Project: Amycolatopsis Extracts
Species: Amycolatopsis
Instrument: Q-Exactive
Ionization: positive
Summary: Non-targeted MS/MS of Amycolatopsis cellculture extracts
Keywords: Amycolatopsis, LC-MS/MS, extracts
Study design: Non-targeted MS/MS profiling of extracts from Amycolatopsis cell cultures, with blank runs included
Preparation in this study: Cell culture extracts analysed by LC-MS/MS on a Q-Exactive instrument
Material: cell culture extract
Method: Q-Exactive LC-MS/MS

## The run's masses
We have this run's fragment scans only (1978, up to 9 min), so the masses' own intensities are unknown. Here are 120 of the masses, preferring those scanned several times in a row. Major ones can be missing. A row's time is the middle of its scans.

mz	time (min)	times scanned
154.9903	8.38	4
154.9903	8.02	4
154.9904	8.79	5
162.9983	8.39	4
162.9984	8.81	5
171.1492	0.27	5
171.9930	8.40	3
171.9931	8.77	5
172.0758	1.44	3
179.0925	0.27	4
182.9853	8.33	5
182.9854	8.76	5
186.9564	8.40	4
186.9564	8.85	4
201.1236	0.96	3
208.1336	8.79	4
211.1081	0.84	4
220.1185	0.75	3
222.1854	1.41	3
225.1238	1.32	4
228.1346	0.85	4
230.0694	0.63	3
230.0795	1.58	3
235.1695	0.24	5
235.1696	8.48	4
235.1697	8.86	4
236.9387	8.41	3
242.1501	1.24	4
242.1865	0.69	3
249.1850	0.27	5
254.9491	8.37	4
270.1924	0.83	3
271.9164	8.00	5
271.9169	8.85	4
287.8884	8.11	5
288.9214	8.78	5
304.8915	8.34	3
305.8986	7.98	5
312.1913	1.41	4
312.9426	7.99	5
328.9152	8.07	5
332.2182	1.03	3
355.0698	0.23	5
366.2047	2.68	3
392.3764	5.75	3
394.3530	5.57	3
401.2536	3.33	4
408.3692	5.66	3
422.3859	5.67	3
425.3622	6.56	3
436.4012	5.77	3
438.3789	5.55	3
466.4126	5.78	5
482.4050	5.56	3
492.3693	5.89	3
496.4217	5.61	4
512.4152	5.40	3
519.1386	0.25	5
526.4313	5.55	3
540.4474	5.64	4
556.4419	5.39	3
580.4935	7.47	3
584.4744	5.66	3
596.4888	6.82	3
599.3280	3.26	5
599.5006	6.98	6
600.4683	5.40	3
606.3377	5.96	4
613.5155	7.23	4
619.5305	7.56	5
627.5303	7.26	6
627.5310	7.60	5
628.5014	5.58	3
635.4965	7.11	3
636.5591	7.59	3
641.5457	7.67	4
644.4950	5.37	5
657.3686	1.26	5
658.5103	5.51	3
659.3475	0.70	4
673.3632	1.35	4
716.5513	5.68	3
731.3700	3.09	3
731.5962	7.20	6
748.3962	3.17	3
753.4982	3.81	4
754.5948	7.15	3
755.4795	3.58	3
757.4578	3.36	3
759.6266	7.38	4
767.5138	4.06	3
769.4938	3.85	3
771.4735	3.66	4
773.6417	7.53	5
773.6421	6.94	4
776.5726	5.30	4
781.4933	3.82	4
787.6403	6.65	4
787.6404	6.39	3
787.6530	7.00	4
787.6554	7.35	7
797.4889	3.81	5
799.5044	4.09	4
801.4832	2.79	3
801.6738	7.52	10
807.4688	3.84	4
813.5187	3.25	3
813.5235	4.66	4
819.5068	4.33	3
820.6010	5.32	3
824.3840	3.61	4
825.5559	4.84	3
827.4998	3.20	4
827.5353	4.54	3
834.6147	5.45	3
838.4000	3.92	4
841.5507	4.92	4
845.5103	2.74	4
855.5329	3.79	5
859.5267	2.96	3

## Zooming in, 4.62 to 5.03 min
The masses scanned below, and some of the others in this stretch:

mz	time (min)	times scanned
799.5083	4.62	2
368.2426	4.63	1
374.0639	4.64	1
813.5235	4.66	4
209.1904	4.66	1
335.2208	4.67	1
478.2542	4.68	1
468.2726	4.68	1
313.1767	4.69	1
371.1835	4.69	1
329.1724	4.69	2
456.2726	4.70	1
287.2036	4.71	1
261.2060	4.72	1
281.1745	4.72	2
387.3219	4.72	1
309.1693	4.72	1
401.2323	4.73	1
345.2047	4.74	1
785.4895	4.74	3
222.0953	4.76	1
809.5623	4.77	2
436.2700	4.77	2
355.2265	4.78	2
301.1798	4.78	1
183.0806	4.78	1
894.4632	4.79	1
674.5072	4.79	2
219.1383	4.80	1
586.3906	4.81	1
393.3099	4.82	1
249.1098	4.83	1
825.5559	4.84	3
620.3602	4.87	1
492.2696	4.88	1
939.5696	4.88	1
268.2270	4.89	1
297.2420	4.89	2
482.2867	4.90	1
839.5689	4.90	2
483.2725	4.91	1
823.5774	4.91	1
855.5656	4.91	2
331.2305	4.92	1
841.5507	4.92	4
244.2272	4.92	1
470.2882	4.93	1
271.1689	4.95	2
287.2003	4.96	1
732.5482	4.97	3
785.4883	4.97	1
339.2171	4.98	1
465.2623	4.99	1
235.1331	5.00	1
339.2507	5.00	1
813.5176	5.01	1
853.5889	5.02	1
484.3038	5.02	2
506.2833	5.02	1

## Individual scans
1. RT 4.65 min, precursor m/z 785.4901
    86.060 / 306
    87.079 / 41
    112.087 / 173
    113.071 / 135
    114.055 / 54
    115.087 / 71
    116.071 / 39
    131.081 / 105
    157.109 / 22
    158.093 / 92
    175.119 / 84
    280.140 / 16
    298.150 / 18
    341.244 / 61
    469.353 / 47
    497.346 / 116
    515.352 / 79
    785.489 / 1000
Ion formula probably C35H65N10O10+. Estimated probability 0.58.
Peaks:
  86.060 C4H8NO+
  112.087 C5H10N3+
  113.071 C5H9N2O+
  114.055 C5H8NO2+
  115.087 C5H11N2O+
  116.071 C5H10NO2+
  131.081 C5H11N2O2+
  157.109 C6H13N4O+
  158.093 C6H12N3O2+
  175.119 C6H15N4O2+
  785.489 C35H65N10O10+ precursor

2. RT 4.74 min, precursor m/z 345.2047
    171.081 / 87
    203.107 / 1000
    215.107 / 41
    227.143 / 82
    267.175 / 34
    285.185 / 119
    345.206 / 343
Likely formula C21H28O4 ([M+H]+, ion C21H29O4+). Estimated probability 0.99. Likely class: Prenol lipids.
Peaks:
  171.081 C12H11O+
  203.107 C13H15O2+
  215.107 C14H15O2+
  227.143 C16H19O+
  285.185 C19H25O2+
  345.206 C21H29O4+ precursor
Ranked candidates for C21H28O4 [M+H]+:
  38% Methyl 15-hydroxy-7-oxodehydroabietate, COC(=O)C1(C)CCCC2(C)c3ccc(C(C)(C)O)cc3C(=O)CC12
  27% COC(=O)C1(C)CCCC2(C)c3cc(OC)c(C(C)=O)cc3CCC12
  5% COC(=O)C1(C)CCCC2(C)c3cc(O)c(C(C)C)cc3C(=O)CC12
  30% none of these

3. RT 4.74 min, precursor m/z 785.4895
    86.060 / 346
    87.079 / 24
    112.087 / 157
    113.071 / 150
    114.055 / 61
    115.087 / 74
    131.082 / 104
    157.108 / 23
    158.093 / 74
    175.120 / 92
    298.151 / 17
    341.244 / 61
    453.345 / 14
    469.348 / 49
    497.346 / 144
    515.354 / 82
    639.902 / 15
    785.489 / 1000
Ion formula probably C35H65N10O10+. Estimated probability 0.58.
Peaks:
  86.060 C4H8NO+
  112.087 C5H10N3+
  113.071 C5H9N2O+
  114.055 C5H8NO2+
  115.087 C5H11N2O+
  131.082 C5H11N2O2+
  157.108 C6H13N4O+
  158.093 C6H12N3O2+
  175.120 C6H15N4O2+
  785.489 C35H65N10O10+ precursor

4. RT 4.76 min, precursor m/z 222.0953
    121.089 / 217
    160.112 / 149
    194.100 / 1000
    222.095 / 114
Likely formula C12H15NOS ([M+H]+, ion C12H16NOS+). Estimated probability 0.73.
Peaks:
  121.089 C8H11N+•
  160.112 C11H14N+
  194.100 C11H16NS+
  222.095 C12H16NOS+ precursor
Ranked candidates for C12H15NOS [M+H]+:
  14% 3-(2,6-dimethylanilino)thiolan-2-one, Cc1cccc(C)c1NC1CCSC1=O
  4% O=Cc1nc2c(s1)CC1(CCCC1)CC2
  82% none of these

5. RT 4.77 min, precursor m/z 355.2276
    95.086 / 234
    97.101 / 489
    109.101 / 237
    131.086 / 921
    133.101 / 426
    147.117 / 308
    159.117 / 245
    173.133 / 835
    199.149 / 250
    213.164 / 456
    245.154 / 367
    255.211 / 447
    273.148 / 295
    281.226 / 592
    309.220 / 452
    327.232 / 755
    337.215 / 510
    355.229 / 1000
Ion formula C23H31O3+; adduct and structure open. Estimated probability 0.99.
Peaks:
  95.086 C7H11+
  97.101 C7H13+
  109.101 C8H13+
  131.086 C10H11+
  133.101 C10H13+
  147.117 C11H15+
  159.117 C12H15+
  173.133 C13H17+
  199.149 C15H19+
  213.164 C16H21+
  245.154 C16H21O2+
  255.211 C19H27+
  273.148 C17H21O3+
  281.226 C21H29+
  309.220 C22H29O+
  327.232 C22H31O2+
  337.215 C23H29O2+
  355.229 C23H31O3+ precursor

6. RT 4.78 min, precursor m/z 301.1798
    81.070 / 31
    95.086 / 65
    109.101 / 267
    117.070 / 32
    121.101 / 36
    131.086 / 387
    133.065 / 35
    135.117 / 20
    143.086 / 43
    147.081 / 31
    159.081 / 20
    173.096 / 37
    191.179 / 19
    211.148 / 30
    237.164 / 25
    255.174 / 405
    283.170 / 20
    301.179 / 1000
Likely formula C19H24O3 ([M+H]+, ion C19H25O3+). Estimated probability 0.97.
Peaks:
  81.070 C6H9+
  95.086 C7H11+
  109.101 C8H13+
  117.070 C9H9+
  121.101 C9H13+
  131.086 C10H11+
  133.065 C9H9O+
  135.117 C10H15+
  143.086 C11H11+
  147.081 C10H11O+
  159.081 C11H11O+
  173.096 C12H13O+
  211.148 C16H19+
  237.164 C18H21+
  255.174 C18H23O+
  283.170 C19H23O2+
  301.179 C19H25O3+ precursor
Ranked candidates for C19H24O3 [M+H]+:
  49% Angustanoic acid G, CC(=O)c1ccc2c(c1)CCC1C(C)(C(=O)O)CCCC21C
  51% none of these

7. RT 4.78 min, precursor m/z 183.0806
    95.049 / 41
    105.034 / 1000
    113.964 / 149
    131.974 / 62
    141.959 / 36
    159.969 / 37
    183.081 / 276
C13H10O, seen as [M+H]+; assigned to Benzophenone, O=C(c1ccccc1)c1ccccc1. Estimated probability 0.94. Likely class: Benzene and substituted derivatives.
Peaks:
  95.049 C6H7O+
  105.034 C7H5O+ benzoyl
  183.081 C13H11O+ precursor
Ranked candidates for C13H10O [M+H]+:
  94% Benzophenone, O=C(c1ccccc1)c1ccccc1
  6% none of these

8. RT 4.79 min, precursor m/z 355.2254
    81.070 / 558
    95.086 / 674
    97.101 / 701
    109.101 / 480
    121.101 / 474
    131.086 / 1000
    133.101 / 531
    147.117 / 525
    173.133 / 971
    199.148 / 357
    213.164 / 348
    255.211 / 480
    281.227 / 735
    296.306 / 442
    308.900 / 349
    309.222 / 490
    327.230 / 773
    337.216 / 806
Ion formula C23H31O3+; adduct and structure open. Estimated probability 0.99.
Peaks:
  81.070 C6H9+
  95.086 C7H11+
  97.101 C7H13+
  109.101 C8H13+
  121.101 C9H13+
  131.086 C10H11+
  133.101 C10H13+
  147.117 C11H15+
  173.133 C13H17+
  199.148 C15H19+
  213.164 C16H21+
  255.211 C19H27+
  281.227 C21H29+
  309.222 C22H29O+
  337.216 C23H29O2+
Ranked candidates for C23H30O3 [M+H]+:
  10% CC(C)c1ccc2c(c1)CCC1C2(C)CCCC1(C)C1CC(=O)OC1=O (in silico)
  90% none of these

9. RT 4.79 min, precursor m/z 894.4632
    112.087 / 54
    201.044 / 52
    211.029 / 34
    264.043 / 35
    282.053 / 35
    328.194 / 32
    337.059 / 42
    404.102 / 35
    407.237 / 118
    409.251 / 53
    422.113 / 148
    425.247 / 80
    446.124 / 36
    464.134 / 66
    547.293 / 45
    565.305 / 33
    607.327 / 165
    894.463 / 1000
Small ions: 112.087 C5H10N3+. No confident formula. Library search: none.

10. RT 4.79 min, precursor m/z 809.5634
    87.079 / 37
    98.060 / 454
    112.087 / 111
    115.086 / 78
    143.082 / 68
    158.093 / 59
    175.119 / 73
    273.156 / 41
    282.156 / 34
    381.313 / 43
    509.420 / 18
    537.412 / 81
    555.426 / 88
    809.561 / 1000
Small ions: 143.082 C6H11N2O2+, 115.086 C5H11N2O+, 98.060 C5H8NO+. No confident formula. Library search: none.

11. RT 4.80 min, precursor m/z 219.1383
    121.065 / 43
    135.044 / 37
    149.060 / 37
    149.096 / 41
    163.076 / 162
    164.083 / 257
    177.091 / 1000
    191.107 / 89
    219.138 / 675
Ion formula C14H19O2+; adduct and structure open. Estimated probability 0.99.
Peaks:
  121.065 C8H9O+
  149.096 C10H13O+
  163.076 C10H11O2+
  164.083 C10H12O2+•
  177.091 C11H13O2+
  191.107 C12H15O2+
  219.138 C14H19O2+ precursor
Ranked candidates for C14H18O2 [M+H]+:
  12% 2,2,7,7-tetramethyl-3,6-dihydrofuro[3,2-g][1]benzofuran, CC1(C)Cc2ccc3c(c2O1)OC(C)(C)C3
  5% 3,8-dimethyl-2,3,4,7,8,9-hexahydropyrano[2,3-g]chromene, CC1COc2cc3c(cc2C1)OCC(C)C3
  4% 2,2-dimethyl-7-(2-methylprop-2-enoxy)-3H-1-benzofuran, C=C(C)COc1cccc2c1OC(C)(C)C2
  79% none of these

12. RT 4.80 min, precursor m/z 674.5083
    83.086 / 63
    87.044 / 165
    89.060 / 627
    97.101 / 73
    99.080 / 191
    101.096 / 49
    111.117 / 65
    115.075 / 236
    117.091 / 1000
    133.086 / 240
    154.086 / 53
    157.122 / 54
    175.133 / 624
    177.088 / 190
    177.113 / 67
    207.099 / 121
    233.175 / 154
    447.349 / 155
Tentatively PPG (11), CC(O)COC(C)COC(C)COC(C)COC(C)COC(C)COC(C)COC(C)COC(C)COC(C)COC(C)CO (C33H68O12, [M+NH4]+). Estimated probability 0.52. Likely class: Organooxygen compounds.
Peaks:
  83.086 C6H11+
  87.044 C4H7O2+
  89.060 C4H9O2+
  97.101 C7H13+
  99.080 C6H11O+
  101.096 C6H13O+
  111.117 C8H15+
  115.075 C6H11O2+
  117.091 C6H13O2+
  133.086 C6H13O3+
  154.086 C8H12NO2+
  157.122 C9H17O2+
  175.133 C9H19O3+
  177.113 C8H17O4+
  233.175 C12H25O4+
Ranked candidates for C33H68O12 [M+NH4]+:
  52% PPG (11), CC(O)COC(C)COC(C)COC(C)COC(C)COC(C)COC(C)COC(C)COC(C)COC(C)COC(C)CO
  48% none of these

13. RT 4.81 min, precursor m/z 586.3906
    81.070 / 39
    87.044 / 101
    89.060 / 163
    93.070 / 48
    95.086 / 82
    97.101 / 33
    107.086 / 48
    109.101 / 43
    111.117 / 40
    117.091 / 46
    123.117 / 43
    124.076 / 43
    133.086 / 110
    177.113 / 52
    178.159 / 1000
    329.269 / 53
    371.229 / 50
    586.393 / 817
Small ions: 95.086 C7H11+, 89.060 C4H9O2+, 87.044 C4H7O2+. Possible markers: 89.060 (polyethylene glycol unit). No confident formula. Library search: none.

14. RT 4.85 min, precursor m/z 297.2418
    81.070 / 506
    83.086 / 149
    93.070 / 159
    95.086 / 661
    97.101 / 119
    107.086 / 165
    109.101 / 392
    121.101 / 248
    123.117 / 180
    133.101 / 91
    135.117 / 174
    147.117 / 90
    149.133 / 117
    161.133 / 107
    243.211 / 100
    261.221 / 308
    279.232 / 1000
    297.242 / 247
Ion formula C18H33O3+; adduct and structure open. Estimated probability 1.00.
Peaks:
  81.070 C6H9+
  83.086 C6H11+
  93.070 C7H9+
  95.086 C7H11+
  97.101 C7H13+
  107.086 C8H11+
  109.101 C8H13+
  121.101 C9H13+
  123.117 C9H15+
  133.101 C10H13+
  135.117 C10H15+
  147.117 C11H15+
  149.133 C11H17+
  161.133 C12H17+
  243.211 C18H27+
  261.221 C18H29O+
  279.232 C18H31O2+
  297.242 C18H33O3+ precursor

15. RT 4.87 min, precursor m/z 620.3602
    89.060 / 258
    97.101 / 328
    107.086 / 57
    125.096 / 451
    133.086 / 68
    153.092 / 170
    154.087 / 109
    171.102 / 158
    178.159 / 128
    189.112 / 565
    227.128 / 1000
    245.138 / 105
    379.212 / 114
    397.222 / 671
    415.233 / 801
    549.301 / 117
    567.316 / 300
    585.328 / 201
Ion formula probably C30H54NO12+.
Peaks:
  89.060 C4H9O2+
  97.101 C7H13+
  107.086 C8H11+
  125.096 C8H13O+
  133.086 C6H13O3+
  153.092 C9H13O2+
  154.087 C8H12NO2+
  171.102 C9H15O3+
  178.159 C12H20N+
  189.112 C9H17O4+
  227.128 C12H19O4+
  245.138 C12H21O5+
  397.222 C21H33O7+
  415.233 C21H35O8+
  567.316 C30H47O10+
  585.328 C30H49O11+

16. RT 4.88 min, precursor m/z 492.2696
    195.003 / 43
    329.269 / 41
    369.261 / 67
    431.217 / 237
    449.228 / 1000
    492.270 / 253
A weak lead: LPE 16:0;O, C21H44NO8P, [M+Na]+. Estimated probability 0.50.
Peaks:
  195.003 C3H9NaO6P+
  329.269 C19H37O4+
  369.261 C19H38NaO5+
  431.217 C19H37NaO7P+
  449.228 C19H39NaO8P+
  492.270 C21H44NNaO8P+ precursor

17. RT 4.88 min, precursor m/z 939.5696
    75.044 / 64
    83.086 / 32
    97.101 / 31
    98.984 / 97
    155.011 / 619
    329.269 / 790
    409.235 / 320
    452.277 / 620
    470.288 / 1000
Comes out with scan 16, and together they fit one molecule, C21H44NO8P, as [M+Na]+ there and [2M+H]+ here. That would make the ion C42H89N2O16P2+.
Peaks:
  75.044 C3H7O2+
  98.984 H4O4P+
  155.011 C3H8O5P+
  329.269 C19H37O4+

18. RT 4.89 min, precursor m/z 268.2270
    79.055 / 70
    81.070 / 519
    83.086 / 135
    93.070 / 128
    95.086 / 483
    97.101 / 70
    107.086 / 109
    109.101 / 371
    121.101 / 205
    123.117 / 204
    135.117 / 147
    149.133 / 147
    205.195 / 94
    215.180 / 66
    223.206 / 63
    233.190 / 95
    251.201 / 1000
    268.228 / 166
Ion formula C16H30NO2+; adduct and structure open. Estimated probability 0.97.
Peaks:
  79.055 C6H7+
  81.070 C6H9+
  83.086 C6H11+
  93.070 C7H9+
  95.086 C7H11+
  97.101 C7H13+
  107.086 C8H11+
  109.101 C8H13+
  121.101 C9H13+
  123.117 C9H15+
  135.117 C10H15+
  149.133 C11H17+
  205.195 C15H25+
  215.180 C16H23+
  223.206 C15H27O+
  233.190 C16H25O+
  251.201 C16H27O2+
  268.228 C16H30NO2+ precursor

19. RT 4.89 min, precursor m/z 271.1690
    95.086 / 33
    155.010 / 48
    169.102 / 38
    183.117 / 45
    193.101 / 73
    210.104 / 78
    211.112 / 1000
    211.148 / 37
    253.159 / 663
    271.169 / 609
Ion formula C18H23O2+; adduct and structure open. Estimated probability 1.00.
Peaks:
  183.117 C14H15+
  193.101 C15H13+
  211.112 C15H15O+
  253.159 C18H21O+
  271.169 C18H23O2+ precursor

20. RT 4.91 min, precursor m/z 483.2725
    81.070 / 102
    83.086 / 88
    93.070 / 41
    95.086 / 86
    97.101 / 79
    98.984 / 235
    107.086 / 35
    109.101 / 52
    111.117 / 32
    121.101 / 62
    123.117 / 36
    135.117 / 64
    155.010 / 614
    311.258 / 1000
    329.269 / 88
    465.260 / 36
Likely formula C22H43O9P ([M+H]+, ion C22H44O9P+). Estimated probability 0.97. Likely class: Glycerophospholipids.
Peaks:
  81.070 C6H9+
  83.086 C6H11+
  93.070 C7H9+
  95.086 C7H11+
  97.101 C7H13+
  98.984 H4O4P+
  109.101 C8H13+
  121.101 C9H13+
  135.117 C10H15+
  155.010 C3H8O5P+
  311.258 C19H35O3+
  329.269 C19H37O4+

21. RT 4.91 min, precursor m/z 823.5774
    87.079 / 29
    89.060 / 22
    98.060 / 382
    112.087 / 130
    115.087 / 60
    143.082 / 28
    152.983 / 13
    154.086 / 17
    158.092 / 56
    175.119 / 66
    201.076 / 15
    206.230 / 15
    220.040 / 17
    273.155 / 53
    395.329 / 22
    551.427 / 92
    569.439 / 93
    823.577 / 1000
Small ions: 158.092 C6H12N3O2+, 143.082 C6H11N2O2+, 115.087 C5H11N2O+, 98.060 C5H8NO+, 89.060 C4H9O2+. No confident formula. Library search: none.

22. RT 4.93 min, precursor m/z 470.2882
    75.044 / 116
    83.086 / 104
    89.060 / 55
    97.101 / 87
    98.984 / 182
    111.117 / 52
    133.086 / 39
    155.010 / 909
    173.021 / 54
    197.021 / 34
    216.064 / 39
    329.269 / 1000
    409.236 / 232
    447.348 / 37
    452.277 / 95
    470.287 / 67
Elutes with scan 16, and the two masses fit one molecule, C21H44NO8P, as [M+Na]+ there and [M+H]+ here. The ion is then C21H45NO8P+.
Peaks:
  75.044 C3H7O2+
  83.086 C6H11+
  89.060 C4H9O2+
  97.101 C7H13+
  98.984 H4O4P+
  111.117 C8H15+
  155.010 C3H8O5P+
  173.021 C3H10O6P+
  329.269 C19H37O4+
  409.236 C19H38O7P+
  452.277 C21H43NO7P+
  470.287 C21H45NO8P+ precursor

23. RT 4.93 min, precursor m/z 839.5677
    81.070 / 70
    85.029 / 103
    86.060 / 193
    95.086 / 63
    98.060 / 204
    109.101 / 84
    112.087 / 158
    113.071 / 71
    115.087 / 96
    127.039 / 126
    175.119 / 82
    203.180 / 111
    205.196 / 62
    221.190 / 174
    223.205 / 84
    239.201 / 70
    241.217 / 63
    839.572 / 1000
Small ions: 127.039 C6H7O3+, 115.087 C5H11N2O+, 113.071 C5H9N2O+, 112.087 C5H10N3+, 109.101 C8H13+, 98.060 C5H8NO+, 95.086 C7H11+, 86.060 C4H8NO+, 85.029 C4H5O2+, 81.070 C6H9+. No confident formula. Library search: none.

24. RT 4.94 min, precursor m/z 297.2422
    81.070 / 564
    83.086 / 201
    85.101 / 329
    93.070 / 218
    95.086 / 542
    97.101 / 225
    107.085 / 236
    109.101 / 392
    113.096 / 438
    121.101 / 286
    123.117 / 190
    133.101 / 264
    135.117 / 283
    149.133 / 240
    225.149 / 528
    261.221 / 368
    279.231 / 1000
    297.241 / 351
Ion formula C18H33O3+; adduct and structure open. Estimated probability 1.00.
Peaks:
  81.070 C6H9+
  83.086 C6H11+
  85.101 C6H13+
  93.070 C7H9+
  95.086 C7H11+
  97.101 C7H13+
  107.085 C8H11+
  109.101 C8H13+
  113.096 C7H13O+
  121.101 C9H13+
  123.117 C9H15+
  133.101 C10H13+
  135.117 C10H15+
  149.133 C11H17+
  225.149 C13H21O3+
  261.221 C18H29O+
  279.231 C18H31O2+
  297.241 C18H33O3+ precursor

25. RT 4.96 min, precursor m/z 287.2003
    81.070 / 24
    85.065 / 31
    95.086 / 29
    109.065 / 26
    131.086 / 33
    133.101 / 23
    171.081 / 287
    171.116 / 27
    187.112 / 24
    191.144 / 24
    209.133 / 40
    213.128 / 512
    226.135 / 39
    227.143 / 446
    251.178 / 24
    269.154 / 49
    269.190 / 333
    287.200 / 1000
Ion formula C19H27O2+; adduct and structure open. Estimated probability 1.00.
Peaks:
  81.070 C6H9+
  85.065 C5H9O+
  95.086 C7H11+
  109.065 C7H9O+
  131.086 C10H11+
  133.101 C10H13+
  171.081 C12H11O+
  171.116 C13H15+
  187.112 C13H15O+
  191.144 C13H19O+
  209.133 C16H17+
  213.128 C15H17O+
  227.143 C16H19O+
  269.190 C19H25O+
  287.200 C19H27O2+ precursor

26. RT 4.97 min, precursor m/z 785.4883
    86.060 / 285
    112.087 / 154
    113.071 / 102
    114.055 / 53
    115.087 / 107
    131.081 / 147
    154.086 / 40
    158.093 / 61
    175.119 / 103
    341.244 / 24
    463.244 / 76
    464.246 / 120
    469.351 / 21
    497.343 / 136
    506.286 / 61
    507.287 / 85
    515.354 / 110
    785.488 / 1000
Ion formula probably C35H65N10O10+. Estimated probability 0.58.
Peaks:
  86.060 C4H8NO+
  112.087 C5H10N3+
  113.071 C5H9N2O+
  114.055 C5H8NO2+
  115.087 C5H11N2O+
  131.081 C5H11N2O2+
  154.086 C8H12NO2+
  158.093 C6H12N3O2+
  175.119 C6H15N4O2+
  463.244 C24H35N2O7+
  464.246 C17H34N7O8+
  785.488 C35H65N10O10+ precursor

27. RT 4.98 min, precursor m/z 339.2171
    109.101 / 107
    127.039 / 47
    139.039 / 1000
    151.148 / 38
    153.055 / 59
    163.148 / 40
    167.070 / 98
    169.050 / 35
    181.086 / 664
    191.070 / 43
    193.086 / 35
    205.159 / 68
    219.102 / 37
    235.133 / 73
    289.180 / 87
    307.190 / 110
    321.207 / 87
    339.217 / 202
Ion formula probably C19H31O5+. Estimated probability 0.88.
Peaks:
  109.101 C8H13+
  127.039 C6H7O3+
  139.039 C7H7O3+
  153.055 C8H9O3+
  167.070 C9H11O3+
  181.086 C10H13O3+
  205.159 C14H21O+
  235.133 C14H19O3+
  289.180 C18H25O3+
  307.190 C18H27O4+
  321.207 C19H29O4+
  339.217 C19H31O5+ precursor

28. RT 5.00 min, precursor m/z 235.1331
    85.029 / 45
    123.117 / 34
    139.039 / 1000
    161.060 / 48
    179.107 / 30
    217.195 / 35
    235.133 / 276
Ion formula C14H19O3+; adduct and structure open. Estimated probability 1.00. Likely class: Pyrans.
Peaks:
  85.029 C4H5O2+
  139.039 C7H7O3+
  161.060 C10H9O2+
  235.133 C14H19O3+ precursor

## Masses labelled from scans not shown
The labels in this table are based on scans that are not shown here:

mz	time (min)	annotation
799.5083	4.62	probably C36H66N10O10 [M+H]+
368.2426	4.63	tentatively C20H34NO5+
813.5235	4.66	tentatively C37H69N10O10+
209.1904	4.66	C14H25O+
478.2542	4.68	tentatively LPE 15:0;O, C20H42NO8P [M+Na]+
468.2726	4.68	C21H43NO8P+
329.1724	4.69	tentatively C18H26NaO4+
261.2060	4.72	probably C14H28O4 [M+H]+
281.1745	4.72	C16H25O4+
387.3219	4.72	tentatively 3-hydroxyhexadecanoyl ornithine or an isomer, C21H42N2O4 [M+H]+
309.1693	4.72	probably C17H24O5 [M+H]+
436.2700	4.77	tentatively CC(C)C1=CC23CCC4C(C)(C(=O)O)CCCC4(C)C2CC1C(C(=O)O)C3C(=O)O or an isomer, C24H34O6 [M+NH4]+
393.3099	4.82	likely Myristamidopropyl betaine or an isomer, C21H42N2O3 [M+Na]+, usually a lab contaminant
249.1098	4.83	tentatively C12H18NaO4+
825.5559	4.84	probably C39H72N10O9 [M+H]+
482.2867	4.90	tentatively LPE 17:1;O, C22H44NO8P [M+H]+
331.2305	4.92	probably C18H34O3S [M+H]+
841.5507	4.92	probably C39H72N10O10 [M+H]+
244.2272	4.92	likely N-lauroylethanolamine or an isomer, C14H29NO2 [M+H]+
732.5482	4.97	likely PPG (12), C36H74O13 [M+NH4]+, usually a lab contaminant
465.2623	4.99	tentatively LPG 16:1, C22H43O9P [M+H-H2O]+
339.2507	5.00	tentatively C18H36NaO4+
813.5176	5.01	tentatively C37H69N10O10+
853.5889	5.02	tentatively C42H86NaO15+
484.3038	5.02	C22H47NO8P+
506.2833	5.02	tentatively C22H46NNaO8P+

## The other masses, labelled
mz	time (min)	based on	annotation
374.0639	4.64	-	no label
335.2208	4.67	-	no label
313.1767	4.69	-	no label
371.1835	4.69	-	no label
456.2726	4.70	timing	probably [M+H]+ of the molecule that gives 478.2542 (tentatively LPE 15:0;O)
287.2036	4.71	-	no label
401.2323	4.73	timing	probably [M+H-H2O]+ of the molecule that gives 436.2700 (C24H34O6)
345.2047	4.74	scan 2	probably C21H28O4 [M+H]+
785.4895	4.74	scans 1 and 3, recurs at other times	tentatively C35H65N10O10+ (perhaps background, or a peak's tail)
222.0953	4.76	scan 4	probably C12H15NOS [M+H]+
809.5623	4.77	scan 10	no label
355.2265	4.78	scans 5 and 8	C23H31O3+
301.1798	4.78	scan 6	probably C19H24O3 [M+H]+
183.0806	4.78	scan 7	Benzophenone, C13H10O [M+H]+, usually a lab contaminant
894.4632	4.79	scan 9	no label
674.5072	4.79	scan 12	tentatively PPG (11), C33H68O12 [M+NH4]+, usually a lab contaminant
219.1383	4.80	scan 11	C14H19O2+
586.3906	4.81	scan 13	no label
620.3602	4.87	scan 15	tentatively C30H54NO12+
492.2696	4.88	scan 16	tentatively LPE 16:0;O, C21H44NO8P [M+Na]+
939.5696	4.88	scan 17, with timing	probably [2M+H]+ of the molecule that gives 492.2696 (tentatively LPE 16:0;O)
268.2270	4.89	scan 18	C16H30NO2+
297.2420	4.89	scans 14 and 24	C18H33O3+
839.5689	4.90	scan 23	no label
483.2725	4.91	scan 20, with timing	probably [M+H]+ of the molecule that gives 465.2623 (tentatively LPG 16:1)
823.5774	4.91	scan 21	no label
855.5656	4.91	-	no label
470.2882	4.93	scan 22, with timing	probably [M+H]+ of the molecule that gives 492.2696 (tentatively LPE 16:0;O)
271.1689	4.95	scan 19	C18H23O2+
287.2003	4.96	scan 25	C19H27O2+
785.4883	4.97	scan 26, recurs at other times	tentatively C35H65N10O10+ (perhaps background, or a peak's tail)
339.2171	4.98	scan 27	tentatively C19H31O5+
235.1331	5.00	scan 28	C14H19O3+

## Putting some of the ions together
- At 4.68 min, 2 masses probably come from one molecule, tentatively LPE 15:0;O (C20H42NO8P): 478.2542 [M+Na]+ and 456.2726 [M+H]+.
- At 4.77 min, 2 masses probably come from one molecule, tentatively CC(C)C1=CC23CCC4C(C)(C(=O)O)CCCC4(C)C2CC1C(C(=O)O)C3C(=O)O or an isomer (C24H34O6): 436.2700 [M+NH4]+ and 401.2323 [M+H-H2O]+.
- At 4.88 min, 3 masses probably come from one molecule, tentatively LPE 16:0;O (C21H44NO8P): 492.2696 [M+Na]+, 470.2882 [M+H]+ and 939.5696 [2M+H]+.
- At 4.99 min, 2 masses probably come from one molecule, tentatively LPG 16:1 (C22H43O9P): 465.2623 [M+H-H2O]+ and 483.2725 [M+H]+.